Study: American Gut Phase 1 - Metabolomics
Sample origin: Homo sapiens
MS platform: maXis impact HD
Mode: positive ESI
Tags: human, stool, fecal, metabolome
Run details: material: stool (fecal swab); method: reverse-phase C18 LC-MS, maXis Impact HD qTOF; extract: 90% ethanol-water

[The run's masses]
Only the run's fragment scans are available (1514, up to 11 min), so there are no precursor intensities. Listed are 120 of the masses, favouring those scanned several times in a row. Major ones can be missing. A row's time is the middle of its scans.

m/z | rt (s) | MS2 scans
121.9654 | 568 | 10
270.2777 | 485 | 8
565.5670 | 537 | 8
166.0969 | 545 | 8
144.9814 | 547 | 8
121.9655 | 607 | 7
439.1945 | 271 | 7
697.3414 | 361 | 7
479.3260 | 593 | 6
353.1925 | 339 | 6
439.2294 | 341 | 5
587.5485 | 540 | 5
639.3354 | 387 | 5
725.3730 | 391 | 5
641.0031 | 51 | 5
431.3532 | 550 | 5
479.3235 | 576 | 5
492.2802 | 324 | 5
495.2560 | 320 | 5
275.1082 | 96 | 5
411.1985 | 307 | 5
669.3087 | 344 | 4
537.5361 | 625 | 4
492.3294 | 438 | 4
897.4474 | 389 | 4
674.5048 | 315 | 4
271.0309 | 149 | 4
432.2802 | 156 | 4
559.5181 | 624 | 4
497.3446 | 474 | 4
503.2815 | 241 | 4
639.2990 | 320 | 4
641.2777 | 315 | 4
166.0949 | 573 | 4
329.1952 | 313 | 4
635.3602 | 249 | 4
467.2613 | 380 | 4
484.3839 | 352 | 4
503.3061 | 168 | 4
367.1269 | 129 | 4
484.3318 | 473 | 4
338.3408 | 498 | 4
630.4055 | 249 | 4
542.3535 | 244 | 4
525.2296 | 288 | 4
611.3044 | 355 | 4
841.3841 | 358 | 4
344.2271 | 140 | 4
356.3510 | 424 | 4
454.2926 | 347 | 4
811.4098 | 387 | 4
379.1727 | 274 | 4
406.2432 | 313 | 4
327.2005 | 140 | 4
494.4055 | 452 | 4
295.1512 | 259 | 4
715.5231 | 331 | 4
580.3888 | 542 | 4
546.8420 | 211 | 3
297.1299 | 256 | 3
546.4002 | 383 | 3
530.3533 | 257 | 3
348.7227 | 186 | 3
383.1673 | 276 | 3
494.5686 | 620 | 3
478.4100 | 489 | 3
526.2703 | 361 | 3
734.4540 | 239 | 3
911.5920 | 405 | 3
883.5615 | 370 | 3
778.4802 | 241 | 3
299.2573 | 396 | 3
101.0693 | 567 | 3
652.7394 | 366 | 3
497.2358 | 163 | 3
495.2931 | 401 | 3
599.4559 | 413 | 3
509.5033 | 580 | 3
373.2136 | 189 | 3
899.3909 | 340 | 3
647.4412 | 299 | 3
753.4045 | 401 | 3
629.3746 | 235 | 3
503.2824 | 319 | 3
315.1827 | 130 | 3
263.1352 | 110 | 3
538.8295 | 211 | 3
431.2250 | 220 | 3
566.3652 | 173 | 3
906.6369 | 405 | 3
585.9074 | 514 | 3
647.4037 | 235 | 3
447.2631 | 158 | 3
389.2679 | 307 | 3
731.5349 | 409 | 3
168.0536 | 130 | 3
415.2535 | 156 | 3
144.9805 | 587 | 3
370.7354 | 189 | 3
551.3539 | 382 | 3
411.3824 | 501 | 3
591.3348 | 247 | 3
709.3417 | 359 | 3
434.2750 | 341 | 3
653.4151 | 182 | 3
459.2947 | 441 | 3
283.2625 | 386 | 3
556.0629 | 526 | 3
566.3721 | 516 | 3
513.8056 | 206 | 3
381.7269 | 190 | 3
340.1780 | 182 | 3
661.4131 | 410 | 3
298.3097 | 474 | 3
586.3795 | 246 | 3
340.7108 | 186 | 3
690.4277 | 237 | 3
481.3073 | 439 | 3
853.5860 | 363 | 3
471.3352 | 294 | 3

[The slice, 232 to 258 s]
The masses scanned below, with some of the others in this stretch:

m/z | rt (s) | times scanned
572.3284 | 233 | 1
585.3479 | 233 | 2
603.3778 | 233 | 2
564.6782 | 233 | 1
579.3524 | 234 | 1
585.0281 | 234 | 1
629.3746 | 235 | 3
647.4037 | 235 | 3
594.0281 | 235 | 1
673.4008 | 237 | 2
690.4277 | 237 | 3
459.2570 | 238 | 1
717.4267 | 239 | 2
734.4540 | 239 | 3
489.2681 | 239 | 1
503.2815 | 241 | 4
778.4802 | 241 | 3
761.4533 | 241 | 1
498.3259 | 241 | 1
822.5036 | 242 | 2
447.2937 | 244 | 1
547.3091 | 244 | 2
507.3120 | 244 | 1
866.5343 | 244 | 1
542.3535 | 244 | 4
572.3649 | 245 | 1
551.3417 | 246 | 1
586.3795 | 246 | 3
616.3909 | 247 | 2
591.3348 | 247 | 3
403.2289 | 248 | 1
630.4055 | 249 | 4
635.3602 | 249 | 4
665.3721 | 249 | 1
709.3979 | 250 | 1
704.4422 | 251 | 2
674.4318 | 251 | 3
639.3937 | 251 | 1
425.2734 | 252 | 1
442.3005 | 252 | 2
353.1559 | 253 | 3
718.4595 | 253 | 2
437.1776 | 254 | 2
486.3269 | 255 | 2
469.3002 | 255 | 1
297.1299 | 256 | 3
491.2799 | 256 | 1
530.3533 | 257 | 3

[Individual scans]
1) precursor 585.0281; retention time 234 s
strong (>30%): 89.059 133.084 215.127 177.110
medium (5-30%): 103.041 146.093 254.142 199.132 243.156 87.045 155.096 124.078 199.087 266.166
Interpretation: Low-mass fragments fit 89.059 C4H9O2+.

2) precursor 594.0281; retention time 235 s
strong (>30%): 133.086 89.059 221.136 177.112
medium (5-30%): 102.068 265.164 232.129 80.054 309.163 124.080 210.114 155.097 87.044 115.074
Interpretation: Low-mass fragments fit 89.059 C4H9O2+, 87.044 C4H7O2+.

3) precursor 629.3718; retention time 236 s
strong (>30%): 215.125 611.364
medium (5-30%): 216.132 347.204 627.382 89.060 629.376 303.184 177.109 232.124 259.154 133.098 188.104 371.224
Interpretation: Best ion formula, uncertain: C29H57O14+. This scan alone may not settle the call. Some main peaks are unassigned, so the spectrum may be mixed.

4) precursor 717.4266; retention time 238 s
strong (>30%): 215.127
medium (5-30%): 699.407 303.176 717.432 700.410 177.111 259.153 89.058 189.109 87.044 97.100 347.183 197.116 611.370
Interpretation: Likely formula C33H64O16 ([M+H]+, ion C33H65O16+). This scan alone may not settle the call. (p = 0.92).
Candidates for C33H64O16 [M+H]+, with the chance of each:
O=C(O)CCCCCCCC(=O)OCCOCCOCCOCCOCCOCCOCCOCCOCCOCCOCCOCCO (in silico): 19%
something else: 81%
Peak formulas, by exact mass:
m/z 717.432 precursor
m/z 347.183 C20H27O5+
m/z 259.153 C13H23O5+
m/z 215.127 C11H19O4+
m/z 197.116 C11H17O3+
m/z 87.044 C4H7O2+

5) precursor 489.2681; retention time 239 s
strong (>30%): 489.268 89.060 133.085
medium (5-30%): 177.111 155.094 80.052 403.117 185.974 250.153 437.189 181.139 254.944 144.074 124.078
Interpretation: Best ion formula, uncertain: C24H41O10+. This scan alone may not settle the call.

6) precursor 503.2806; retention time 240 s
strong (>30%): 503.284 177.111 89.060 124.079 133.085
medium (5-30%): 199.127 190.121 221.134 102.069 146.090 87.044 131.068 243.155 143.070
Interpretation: Best ion formula, uncertain: C23H44NaO10+. Another ion of the same compound would help confirm this.

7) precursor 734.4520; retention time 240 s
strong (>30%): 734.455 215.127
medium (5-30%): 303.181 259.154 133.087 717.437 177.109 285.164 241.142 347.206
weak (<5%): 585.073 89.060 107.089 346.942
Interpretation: Appears at about the same time as scan 4, and the two masses fit one molecule, C33H64O16, as [M+H]+ there and [M+NH4]+ here. That would make the ion C33H68NO16+.
Candidates for C33H64O16 [M+NH4]+, with the chance of each:
O=C(O)CCCCCCCC(=O)OCCOCCOCCOCCOCCOCCOCCOCCOCCOCCOCCOCCO (in silico): 19%
something else: 81%
Peak formulas, by exact mass:
m/z 734.455 precursor
m/z 347.206 C17H31O7+
m/z 303.181 C15H27O6+
m/z 285.164 C22H21+
m/z 259.154 C13H23O5+
m/z 241.142 C13H21O4+
m/z 215.127 C11H19O4+
m/z 89.060 C4H9O2+

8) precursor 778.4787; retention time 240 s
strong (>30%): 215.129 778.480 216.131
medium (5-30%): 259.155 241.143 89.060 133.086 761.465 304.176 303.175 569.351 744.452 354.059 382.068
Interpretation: Composition C35H72NO17+; not identified further. This scan alone may not settle the call. (p = 0.95).
Peak formulas, by exact mass:
m/z 778.480 precursor
m/z 569.351 C27H53O12+
m/z 304.176 C14H26NO6+
m/z 303.175 C22H23O+
m/z 259.155 C13H23O5+
m/z 241.143 C13H21O4+
m/z 215.129 C14H17NO+•
m/z 133.086 C6H13O3+
m/z 89.060 C4H9O2+

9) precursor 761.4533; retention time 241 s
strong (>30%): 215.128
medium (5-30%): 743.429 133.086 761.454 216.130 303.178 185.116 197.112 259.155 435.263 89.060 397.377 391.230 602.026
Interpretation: Likely formula C35H68O17 ([M+H]+, ion C35H69O17+). This scan alone may not settle the call. (p = 0.87).
Candidates for C35H68O17 [M+H]+, with the chance of each:
O=C(O)CCCCCCCC(=O)OCCOCCOCCOCCOCCOCCOCCOCCOCCOCCOCCOCCOCCO (in silico): 15%
something else: 85%
Peak formulas, by exact mass:
m/z 761.454 precursor
m/z 391.230 C19H35O8+
m/z 303.178 C15H27O6+
m/z 215.128 C11H19O4+
m/z 185.116 C10H17O3+
m/z 133.086 C6H13O3+
m/z 89.060 C4H9O2+

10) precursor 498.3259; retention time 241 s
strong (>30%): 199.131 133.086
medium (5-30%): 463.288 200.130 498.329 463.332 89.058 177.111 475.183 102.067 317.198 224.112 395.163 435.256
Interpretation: Best ion formula, uncertain: C23H48NO10+. This scan alone may not settle the call. Some main peaks are unassigned, so the spectrum may be mixed.

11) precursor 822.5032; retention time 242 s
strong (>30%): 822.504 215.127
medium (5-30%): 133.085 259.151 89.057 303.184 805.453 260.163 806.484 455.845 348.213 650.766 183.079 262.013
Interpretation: Best ion formula, uncertain: C37H76NO18+. This scan alone may not settle the call. (p = 0.85).
Peak formulas, by exact mass:
m/z 822.504 precursor
m/z 303.184 C18H25NO3+•
m/z 260.163 C16H22NO2+
m/z 215.127 C11H19O4+
m/z 133.085 C6H13O3+

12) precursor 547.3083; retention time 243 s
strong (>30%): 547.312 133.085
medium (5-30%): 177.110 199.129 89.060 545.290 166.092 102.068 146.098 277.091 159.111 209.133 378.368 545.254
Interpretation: Best ion formula, uncertain: C27H47O11+. This scan alone may not settle the call.

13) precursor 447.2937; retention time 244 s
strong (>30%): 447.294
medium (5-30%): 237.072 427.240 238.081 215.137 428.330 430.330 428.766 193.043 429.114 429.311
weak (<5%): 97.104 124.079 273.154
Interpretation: Best ion formula, uncertain: C21H44NaO8+. Another ion of the same compound would help confirm this.

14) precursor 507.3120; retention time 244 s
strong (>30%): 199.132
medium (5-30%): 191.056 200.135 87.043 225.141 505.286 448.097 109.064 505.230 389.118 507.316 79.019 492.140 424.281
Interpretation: Low-mass fragments fit 87.043 C4H7O2+, 79.019 C5H3O+.

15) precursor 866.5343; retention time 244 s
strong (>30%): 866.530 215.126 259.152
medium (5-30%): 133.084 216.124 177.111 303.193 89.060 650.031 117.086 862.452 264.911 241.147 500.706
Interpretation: Composition C39H80NO19+; not identified further. This scan alone may not settle the call.

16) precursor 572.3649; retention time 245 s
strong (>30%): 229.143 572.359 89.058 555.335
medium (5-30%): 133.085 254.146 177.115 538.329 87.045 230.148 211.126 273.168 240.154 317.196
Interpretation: Best ion formula, uncertain: C26H54NO12+. This scan alone may not settle the call.

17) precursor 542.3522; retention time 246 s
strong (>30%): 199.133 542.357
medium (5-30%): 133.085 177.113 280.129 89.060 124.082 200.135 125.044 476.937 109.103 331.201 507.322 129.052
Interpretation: Best ion formula, uncertain: C25H52NO11+. This scan alone may not settle the call. (p = 0.79).
Peak formulas, by exact mass:
m/z 542.357 precursor
m/z 280.129 C15H20O5+•
m/z 199.133 C11H19O3+
m/z 133.085 C6H13O3+
m/z 125.044 C3H9O5+
m/z 89.060 C4H9O2+

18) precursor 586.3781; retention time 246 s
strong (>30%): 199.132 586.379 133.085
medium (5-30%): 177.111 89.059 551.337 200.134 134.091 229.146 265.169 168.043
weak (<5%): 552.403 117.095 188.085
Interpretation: Likely formula C27H52O12 ([M+NH4]+, ion C27H56NO12+). This scan alone may not settle the call. (p = 0.74).
Peak formulas, by exact mass:
m/z 586.379 precursor
m/z 199.132 C11H19O3+
m/z 133.085 C6H13O3+
m/z 89.059 C4H9O2+

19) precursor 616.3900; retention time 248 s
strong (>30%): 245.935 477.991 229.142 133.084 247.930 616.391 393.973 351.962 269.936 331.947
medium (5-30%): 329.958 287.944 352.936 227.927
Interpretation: Best ion formula, uncertain: C28H58NO13+. Some main peaks are unassigned, so the spectrum may be mixed.

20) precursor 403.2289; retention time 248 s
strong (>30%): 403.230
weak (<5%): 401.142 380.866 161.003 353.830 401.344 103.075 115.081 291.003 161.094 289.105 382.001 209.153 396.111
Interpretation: Best ion formula, uncertain: C24H35O3S+. This scan alone may not settle the call.

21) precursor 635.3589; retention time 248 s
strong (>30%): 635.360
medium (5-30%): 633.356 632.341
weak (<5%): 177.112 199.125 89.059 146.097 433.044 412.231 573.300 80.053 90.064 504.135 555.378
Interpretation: Best ion formula, uncertain: C29H56NaO13+. Another ion of the same compound would help confirm this.

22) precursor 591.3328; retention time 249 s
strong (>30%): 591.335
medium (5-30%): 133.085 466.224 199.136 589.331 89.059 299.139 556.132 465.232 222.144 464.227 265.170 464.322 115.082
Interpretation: Comes out with scan 18, and together they fit one molecule, C27H52O12, as [M+NH4]+ there and [M+Na]+ here. The ion is then C27H52NaO12+.

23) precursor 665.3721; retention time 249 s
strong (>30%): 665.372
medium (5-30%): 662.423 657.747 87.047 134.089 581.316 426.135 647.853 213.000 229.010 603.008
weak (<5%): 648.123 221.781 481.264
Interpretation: Composition C30H58NaO14+; not identified further. Another ion of the same compound would help confirm this.

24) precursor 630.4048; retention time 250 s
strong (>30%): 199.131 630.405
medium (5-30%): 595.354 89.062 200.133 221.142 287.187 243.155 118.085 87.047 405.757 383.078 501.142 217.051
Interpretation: Best ion formula, uncertain: C29H60NO13+. This scan alone may not settle the call. Some main peaks are unassigned, so the spectrum may be mixed.

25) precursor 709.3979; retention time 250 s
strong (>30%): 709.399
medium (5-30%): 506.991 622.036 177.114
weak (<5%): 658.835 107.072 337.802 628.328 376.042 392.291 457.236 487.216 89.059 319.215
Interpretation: Best ion formula, uncertain: C32H62NaO15+. Another ion of the same compound would help confirm this.

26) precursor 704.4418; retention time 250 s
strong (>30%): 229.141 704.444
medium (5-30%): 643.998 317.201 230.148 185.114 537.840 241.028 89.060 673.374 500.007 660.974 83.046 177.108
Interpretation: Composition C32H66NO15+; not identified further. This scan alone may not settle the call. Some main peaks are unassigned, so the spectrum may be mixed.

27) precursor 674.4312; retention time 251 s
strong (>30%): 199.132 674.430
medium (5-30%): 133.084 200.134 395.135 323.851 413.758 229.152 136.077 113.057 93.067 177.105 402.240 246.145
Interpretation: Likely formula C31H60O14 ([M+NH4]+, ion C31H64NO14+). This scan alone may not settle the call. (p = 0.71).
Peak formulas, by exact mass:
m/z 674.430 precursor
m/z 199.132 C11H19O3+

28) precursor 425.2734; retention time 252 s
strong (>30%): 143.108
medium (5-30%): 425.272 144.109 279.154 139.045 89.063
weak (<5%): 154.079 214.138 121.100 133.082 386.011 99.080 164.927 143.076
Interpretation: Best ion formula, uncertain: C20H41O9+. This scan alone may not settle the call.

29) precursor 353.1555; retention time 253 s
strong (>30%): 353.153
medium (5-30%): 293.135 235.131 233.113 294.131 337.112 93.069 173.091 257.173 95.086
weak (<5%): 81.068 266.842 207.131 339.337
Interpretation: Mass differences fit C2H4O2 to 293.135, C6H12O6 to 173.091. Low-mass fragments fit 173.091 C7H13N2O3+, 95.086 C7H11+, 93.069 C7H9+.

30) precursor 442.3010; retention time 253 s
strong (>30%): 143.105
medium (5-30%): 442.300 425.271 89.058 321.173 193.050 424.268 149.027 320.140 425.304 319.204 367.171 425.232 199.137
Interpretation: Likely CCCCCC(=O)OCCOCCOCCOCCOCCOCCOCCO (C20H40O9, [M+NH4]+). This scan alone may not settle the call. (p = 0.70).
Candidates for C20H40O9 [M+NH4]+, with the chance of each:
CCCCCC(=O)OCCOCCOCCOCCOCCOCCOCCO: 70%
something else: 30%
Peak formulas, by exact mass:
m/z 442.300 precursor
m/z 425.271 C20H41O9+ (NH3 lost)
m/z 193.050 C10H9O4+
m/z 143.105 C8H15O2+

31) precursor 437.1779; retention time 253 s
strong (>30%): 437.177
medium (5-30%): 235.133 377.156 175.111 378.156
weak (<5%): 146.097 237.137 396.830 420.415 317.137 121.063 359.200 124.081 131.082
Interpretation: Best ion formula, uncertain: C20H30NaO9+.

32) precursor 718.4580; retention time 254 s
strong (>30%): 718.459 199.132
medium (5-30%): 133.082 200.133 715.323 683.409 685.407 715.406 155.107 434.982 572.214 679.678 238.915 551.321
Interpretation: Best ion formula, uncertain: C33H68NO15+. This scan alone may not settle the call.

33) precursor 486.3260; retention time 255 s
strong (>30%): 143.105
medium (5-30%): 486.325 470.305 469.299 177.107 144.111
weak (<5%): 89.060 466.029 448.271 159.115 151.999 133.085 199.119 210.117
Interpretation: Best ion formula, uncertain: C22H48NO10+. Another ion of the same compound would help confirm this. (p = 0.77).
Peak formulas, by exact mass:
m/z 486.325 precursor
m/z 469.299 C22H45O10+ (NH3 lost)
m/z 143.105 C8H15O2+

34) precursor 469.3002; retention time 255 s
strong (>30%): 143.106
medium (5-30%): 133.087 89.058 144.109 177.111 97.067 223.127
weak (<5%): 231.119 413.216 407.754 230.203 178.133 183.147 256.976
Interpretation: Composition C22H45O10+; not identified further. This scan alone may not settle the call. (p = 0.93).
Peak formulas, by exact mass:
m/z 143.106 C8H15O2+

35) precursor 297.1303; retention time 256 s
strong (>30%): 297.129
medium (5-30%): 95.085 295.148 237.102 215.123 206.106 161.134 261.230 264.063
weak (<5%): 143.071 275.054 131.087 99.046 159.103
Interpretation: Low-mass fragments fit 143.071 C7H11O3+, 95.085 C7H11+.

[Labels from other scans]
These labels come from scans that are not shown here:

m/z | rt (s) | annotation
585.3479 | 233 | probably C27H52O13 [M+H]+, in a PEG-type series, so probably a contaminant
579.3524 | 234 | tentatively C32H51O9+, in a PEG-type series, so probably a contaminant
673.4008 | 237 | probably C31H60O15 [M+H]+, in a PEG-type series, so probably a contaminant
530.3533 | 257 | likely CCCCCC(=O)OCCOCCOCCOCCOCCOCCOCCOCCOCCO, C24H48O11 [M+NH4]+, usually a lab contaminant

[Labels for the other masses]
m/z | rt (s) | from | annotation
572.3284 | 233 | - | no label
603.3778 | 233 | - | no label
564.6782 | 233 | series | probably a PEG-type polymer or detergent, in a series 44.026 Da apart in neutral mass
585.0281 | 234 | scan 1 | no label
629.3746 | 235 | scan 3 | tentatively C29H57O14+ (the spectrum may be mixed), in a PEG-type series, so probably a contaminant
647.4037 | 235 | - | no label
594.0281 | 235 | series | probably a PEG-type polymer or detergent, in a series 44.026 Da apart in neutral mass
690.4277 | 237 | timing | probably [M+NH4]+ of the molecule that gives 673.4008 (C31H60O15), in a PEG-type series, so probably a contaminant
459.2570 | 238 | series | probably a PEG-type polymer or detergent, in a series 44.026 Da apart in neutral mass
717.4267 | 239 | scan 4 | probably C33H64O16 [M+H]+, in a PEG-type series, so probably a contaminant
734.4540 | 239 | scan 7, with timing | probably [M+NH4]+ of the molecule that gives 717.4267 (C33H64O16), in a PEG-type series, so probably a contaminant
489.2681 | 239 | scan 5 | tentatively C24H41O10+
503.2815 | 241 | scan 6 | tentatively C23H44NaO10+, in a PEG-type series, so probably a contaminant
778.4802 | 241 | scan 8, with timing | probably [M+NH4]+ of the molecule that gives 761.4533 (C35H68O17), in a PEG-type series, so probably a contaminant
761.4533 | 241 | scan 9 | probably C35H68O17 [M+H]+, in a PEG-type series, so probably a contaminant
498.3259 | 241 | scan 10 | tentatively C23H48NO10+ (the spectrum may be mixed), in a PEG-type series, so probably a contaminant
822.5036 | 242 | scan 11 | tentatively C37H76NO18+, in a PEG-type series, so probably a contaminant
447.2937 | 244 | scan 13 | tentatively C21H44NaO8+
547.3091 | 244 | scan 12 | tentatively C27H47O11+, in a PEG-type series, so probably a contaminant
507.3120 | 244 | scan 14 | no label
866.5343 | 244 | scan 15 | probably C39H80NO19+, in a PEG-type series, so probably a contaminant
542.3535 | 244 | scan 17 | tentatively C25H52NO11+, in a PEG-type series, so probably a contaminant
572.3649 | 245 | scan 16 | tentatively C26H54NO12+
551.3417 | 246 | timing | probably [M+H-H2O]+ of the molecule that gives 586.3795 (C27H52O12), in a PEG-type series, so probably a contaminant
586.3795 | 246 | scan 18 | probably C27H52O12 [M+NH4]+, in a PEG-type series, so probably a contaminant
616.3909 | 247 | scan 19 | tentatively C28H58NO13+ (the spectrum may be mixed)
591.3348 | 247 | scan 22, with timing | probably [M+Na]+ of the molecule that gives 586.3795 (C27H52O12), in a PEG-type series, so probably a contaminant
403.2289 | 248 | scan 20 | tentatively C24H35O3S+
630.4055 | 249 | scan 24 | tentatively C29H60NO13+ (the spectrum may be mixed), in a PEG-type series, so probably a contaminant
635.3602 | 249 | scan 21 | tentatively C29H56NaO13+, in a PEG-type series, so probably a contaminant
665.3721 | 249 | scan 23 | probably C30H58NaO14+
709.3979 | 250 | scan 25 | tentatively C32H62NaO15+
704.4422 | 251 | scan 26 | probably C32H66NO15+ (the spectrum may be mixed)
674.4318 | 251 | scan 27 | probably C31H60O14 [M+NH4]+, in a PEG-type series, so probably a contaminant
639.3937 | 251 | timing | probably [M+H-H2O]+ of the molecule that gives 674.4318 (C31H60O14), in a PEG-type series, so probably a contaminant
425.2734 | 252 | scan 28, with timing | probably [M+H]+ of the molecule that gives 442.3005 (likely CCCCCC(=O)OCCOCCOCCOCCOCCOCCOCCO), usually a lab contaminant
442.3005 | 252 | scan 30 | likely CCCCCC(=O)OCCOCCOCCOCCOCCOCCOCCO, C20H40O9 [M+NH4]+, usually a lab contaminant
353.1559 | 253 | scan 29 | no label
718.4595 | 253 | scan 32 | tentatively C33H68NO15+, in a PEG-type series, so probably a contaminant
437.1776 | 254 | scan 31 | tentatively C20H30NaO9+
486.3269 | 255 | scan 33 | tentatively C22H48NO10+
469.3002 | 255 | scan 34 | probably C22H45O10+
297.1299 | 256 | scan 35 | no label
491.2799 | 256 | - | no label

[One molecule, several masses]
- At 237 s, 2 masses probably come from one molecule, C31H60O15, in a PEG-type series, so probably a contaminant: 673.4008 [M+H]+ and 690.4277 [M+NH4]+.
- At 239 s, 2 masses probably come from one molecule, C33H64O16, in a PEG-type series, so probably a contaminant: 717.4267 [M+H]+ and 734.4540 [M+NH4]+.
- At 241 s, 2 masses probably come from one molecule, C35H68O17, in a PEG-type series, so probably a contaminant: 761.4533 [M+H]+ and 778.4802 [M+NH4]+.
- At 246 s, 3 masses probably come from one molecule, C27H52O12, in a PEG-type series, so probably a contaminant: 586.3795 [M+NH4]+, 591.3348 [M+Na]+ and 551.3417 [M+H-H2O]+.
- At 251 s, 2 masses probably come from one molecule, C31H60O14, in a PEG-type series, so probably a contaminant: 674.4318 [M+NH4]+ and 639.3937 [M+H-H2O]+.
- At 252 s, 2 masses probably come from one molecule, likely CCCCCC(=O)OCCOCCOCCOCCOCCOCCOCCO (C20H40O9), usually a lab contaminant: 442.3005 [M+NH4]+ and 425.2734 [M+H]+.